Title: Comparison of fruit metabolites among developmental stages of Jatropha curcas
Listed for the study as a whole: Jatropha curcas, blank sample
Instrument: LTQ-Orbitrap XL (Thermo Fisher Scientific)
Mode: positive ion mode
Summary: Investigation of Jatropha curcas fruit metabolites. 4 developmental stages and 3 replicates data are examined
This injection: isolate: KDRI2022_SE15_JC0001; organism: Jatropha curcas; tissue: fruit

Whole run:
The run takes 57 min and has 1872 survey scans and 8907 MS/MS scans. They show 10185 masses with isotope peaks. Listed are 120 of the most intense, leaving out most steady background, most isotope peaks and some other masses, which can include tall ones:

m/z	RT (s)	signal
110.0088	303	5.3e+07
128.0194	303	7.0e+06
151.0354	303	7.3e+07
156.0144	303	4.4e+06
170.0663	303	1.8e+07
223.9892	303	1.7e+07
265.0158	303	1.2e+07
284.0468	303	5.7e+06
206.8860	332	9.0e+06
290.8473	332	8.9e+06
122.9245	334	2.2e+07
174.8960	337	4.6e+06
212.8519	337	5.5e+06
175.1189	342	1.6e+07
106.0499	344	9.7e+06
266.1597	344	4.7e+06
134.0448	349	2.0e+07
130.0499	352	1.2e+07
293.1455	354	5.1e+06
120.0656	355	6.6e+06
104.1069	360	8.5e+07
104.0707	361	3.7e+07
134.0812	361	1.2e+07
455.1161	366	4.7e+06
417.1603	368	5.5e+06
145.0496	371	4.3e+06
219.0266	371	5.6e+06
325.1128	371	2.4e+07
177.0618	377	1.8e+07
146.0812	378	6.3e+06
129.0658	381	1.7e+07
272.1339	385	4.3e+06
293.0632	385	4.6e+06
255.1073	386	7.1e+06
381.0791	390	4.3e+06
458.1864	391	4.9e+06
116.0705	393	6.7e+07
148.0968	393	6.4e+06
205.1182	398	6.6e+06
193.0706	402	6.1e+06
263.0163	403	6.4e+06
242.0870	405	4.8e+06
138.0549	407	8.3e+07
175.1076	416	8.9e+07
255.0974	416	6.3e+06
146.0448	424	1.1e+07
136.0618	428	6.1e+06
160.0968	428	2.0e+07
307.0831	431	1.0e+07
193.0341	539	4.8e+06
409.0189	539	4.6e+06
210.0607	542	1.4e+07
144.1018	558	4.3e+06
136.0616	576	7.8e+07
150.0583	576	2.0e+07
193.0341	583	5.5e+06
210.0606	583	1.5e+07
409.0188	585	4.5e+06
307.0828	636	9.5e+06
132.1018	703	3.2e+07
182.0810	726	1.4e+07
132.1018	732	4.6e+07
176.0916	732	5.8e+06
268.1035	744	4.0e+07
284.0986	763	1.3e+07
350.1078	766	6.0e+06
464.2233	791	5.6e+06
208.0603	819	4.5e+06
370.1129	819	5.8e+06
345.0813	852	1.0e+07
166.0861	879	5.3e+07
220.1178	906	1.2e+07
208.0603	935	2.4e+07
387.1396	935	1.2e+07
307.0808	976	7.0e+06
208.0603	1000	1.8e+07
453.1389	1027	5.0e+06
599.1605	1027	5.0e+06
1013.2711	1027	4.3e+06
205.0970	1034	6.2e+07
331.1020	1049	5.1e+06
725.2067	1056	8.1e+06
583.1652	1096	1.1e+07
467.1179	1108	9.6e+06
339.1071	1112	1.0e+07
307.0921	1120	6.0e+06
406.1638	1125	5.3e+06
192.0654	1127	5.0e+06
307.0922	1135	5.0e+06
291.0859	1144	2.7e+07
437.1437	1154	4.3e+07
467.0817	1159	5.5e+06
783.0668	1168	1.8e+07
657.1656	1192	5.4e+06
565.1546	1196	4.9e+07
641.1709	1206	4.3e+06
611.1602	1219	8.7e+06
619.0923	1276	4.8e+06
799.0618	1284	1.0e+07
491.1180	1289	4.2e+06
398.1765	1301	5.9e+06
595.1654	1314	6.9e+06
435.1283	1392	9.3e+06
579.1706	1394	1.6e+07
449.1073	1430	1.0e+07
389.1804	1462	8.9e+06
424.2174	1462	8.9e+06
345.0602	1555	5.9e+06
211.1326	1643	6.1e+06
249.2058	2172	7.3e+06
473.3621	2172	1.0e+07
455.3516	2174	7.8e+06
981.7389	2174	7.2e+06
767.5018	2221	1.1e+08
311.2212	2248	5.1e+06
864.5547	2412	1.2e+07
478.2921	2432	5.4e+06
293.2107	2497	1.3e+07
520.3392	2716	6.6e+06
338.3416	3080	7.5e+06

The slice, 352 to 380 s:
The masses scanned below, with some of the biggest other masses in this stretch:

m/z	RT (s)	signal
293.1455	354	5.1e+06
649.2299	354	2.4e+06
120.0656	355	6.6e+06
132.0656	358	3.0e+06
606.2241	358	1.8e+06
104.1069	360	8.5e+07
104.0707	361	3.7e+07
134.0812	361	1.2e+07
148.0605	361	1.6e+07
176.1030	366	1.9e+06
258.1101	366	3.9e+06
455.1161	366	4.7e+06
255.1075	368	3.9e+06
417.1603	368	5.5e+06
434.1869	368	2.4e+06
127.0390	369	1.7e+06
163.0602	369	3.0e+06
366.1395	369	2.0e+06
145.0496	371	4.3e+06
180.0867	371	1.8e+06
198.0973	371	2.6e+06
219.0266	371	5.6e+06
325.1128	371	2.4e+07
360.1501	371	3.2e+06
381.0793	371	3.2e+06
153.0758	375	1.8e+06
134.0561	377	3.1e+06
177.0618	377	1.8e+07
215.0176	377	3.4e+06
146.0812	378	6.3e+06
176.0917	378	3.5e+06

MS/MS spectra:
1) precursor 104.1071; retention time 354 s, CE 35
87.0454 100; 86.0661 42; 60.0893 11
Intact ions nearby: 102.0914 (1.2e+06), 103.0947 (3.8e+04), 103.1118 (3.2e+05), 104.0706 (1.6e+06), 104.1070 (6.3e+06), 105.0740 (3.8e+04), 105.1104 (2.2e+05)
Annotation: Ion formula C5H14NO+; adduct and structure open. A better scan would help confirm this. Some main peaks are unassigned, so the spectrum may be mixed.

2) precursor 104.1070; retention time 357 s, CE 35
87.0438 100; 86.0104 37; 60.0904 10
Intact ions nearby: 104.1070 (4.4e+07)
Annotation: Ion formula C5H14NO+; adduct and structure open. A better scan would help confirm this. Some main peaks are unassigned, so the spectrum may be mixed.

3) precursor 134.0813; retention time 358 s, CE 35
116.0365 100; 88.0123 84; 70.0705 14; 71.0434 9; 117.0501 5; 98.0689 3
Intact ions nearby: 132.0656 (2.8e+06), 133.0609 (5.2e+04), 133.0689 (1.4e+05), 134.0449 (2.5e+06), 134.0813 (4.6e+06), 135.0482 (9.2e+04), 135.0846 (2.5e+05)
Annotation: Ion formula probably C5H12NO3+. Some main peaks are unassigned, so the spectrum may be mixed.

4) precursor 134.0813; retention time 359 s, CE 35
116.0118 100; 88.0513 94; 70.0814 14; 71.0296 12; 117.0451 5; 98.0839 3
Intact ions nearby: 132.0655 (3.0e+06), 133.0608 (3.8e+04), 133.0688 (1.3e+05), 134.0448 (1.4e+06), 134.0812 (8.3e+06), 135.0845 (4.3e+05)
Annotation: Ion formula probably C5H12NO3+. Some main peaks are unassigned, so the spectrum may be mixed.

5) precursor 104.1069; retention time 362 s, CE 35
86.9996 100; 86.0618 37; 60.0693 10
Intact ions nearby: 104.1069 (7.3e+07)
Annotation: Ion formula C5H14NO+; adduct and structure open. A better scan would help confirm this. Some main peaks are unassigned, so the spectrum may be mixed.

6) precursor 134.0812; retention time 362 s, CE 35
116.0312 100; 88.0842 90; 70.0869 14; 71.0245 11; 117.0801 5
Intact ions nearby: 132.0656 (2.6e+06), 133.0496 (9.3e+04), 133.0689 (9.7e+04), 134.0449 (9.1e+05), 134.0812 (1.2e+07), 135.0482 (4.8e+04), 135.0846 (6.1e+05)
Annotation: Ion formula probably C5H12NO3+. A better scan would help confirm this. Some main peaks are unassigned, so the spectrum may be mixed.

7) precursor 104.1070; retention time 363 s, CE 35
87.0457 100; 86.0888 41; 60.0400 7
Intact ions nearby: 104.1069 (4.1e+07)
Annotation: Ion formula C5H14NO+; adduct and structure open. A better scan would help confirm this. Some main peaks are unassigned, so the spectrum may be mixed.

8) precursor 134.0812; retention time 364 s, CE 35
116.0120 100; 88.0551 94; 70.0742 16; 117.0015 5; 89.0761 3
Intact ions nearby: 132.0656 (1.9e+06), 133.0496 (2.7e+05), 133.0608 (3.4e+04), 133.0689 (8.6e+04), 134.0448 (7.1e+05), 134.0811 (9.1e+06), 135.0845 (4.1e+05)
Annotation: Ion formula probably C5H12NO3+. Some main peaks are unassigned, so the spectrum may be mixed.

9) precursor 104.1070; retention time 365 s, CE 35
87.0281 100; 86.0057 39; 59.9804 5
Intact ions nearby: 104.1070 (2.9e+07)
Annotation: Ion formula probably C5H14NO+. A better scan would help confirm this. Some main peaks are unassigned, so the spectrum may be mixed.

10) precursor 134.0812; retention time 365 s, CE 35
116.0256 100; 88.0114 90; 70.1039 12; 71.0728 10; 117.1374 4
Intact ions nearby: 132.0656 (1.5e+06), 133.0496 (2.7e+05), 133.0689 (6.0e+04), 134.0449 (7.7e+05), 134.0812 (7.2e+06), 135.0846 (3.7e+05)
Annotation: Ion formula probably C5H12NO3+. Some main peaks are unassigned, so the spectrum may be mixed.

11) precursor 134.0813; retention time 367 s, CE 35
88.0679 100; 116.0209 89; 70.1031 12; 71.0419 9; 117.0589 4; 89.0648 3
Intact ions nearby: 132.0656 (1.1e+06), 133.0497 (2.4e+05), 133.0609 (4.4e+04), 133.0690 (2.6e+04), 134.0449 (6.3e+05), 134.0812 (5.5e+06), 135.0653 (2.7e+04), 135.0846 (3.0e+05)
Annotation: Ion formula probably C5H12NO3+. Some main peaks are unassigned, so the spectrum may be mixed.

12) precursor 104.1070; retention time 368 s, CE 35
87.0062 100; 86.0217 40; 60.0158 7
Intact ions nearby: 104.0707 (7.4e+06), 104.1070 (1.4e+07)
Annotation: Ion formula probably C5H14NO+. A better scan would help confirm this. Some main peaks are unassigned, so the spectrum may be mixed.

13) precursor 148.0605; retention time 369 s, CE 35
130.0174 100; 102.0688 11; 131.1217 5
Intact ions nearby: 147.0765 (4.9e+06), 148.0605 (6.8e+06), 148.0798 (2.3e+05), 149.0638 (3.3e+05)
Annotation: Ion formula probably C5H10NO4+. A better scan would help confirm this. Some main peaks are unassigned, so the spectrum may be mixed.

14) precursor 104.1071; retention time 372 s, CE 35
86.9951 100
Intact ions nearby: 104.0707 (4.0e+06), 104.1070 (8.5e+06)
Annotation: Ion formula probably C5H14NO+. A better scan would help confirm this. Some main peaks are unassigned, so the spectrum may be mixed.

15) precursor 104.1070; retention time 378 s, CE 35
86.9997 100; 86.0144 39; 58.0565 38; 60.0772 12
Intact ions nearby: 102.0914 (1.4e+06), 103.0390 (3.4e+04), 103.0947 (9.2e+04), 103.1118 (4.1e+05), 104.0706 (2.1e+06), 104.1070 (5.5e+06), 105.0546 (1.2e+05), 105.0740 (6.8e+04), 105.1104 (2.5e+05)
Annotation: Ion formula probably C5H14NO+. A better scan would help confirm this. Some main peaks are unassigned, so the spectrum may be mixed.

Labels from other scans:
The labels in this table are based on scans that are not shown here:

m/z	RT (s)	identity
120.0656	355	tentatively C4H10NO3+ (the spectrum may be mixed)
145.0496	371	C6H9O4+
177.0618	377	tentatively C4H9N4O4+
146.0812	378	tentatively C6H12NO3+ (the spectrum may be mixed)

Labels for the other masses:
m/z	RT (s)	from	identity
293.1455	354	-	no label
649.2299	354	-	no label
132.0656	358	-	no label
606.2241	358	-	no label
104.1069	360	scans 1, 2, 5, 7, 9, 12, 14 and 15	probably C5H14NO+ (the spectrum may be mixed)
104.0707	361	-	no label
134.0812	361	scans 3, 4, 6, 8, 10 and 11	tentatively C5H12NO3+ (the spectrum may be mixed)
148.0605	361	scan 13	tentatively C5H10NO4+ (the spectrum may be mixed)
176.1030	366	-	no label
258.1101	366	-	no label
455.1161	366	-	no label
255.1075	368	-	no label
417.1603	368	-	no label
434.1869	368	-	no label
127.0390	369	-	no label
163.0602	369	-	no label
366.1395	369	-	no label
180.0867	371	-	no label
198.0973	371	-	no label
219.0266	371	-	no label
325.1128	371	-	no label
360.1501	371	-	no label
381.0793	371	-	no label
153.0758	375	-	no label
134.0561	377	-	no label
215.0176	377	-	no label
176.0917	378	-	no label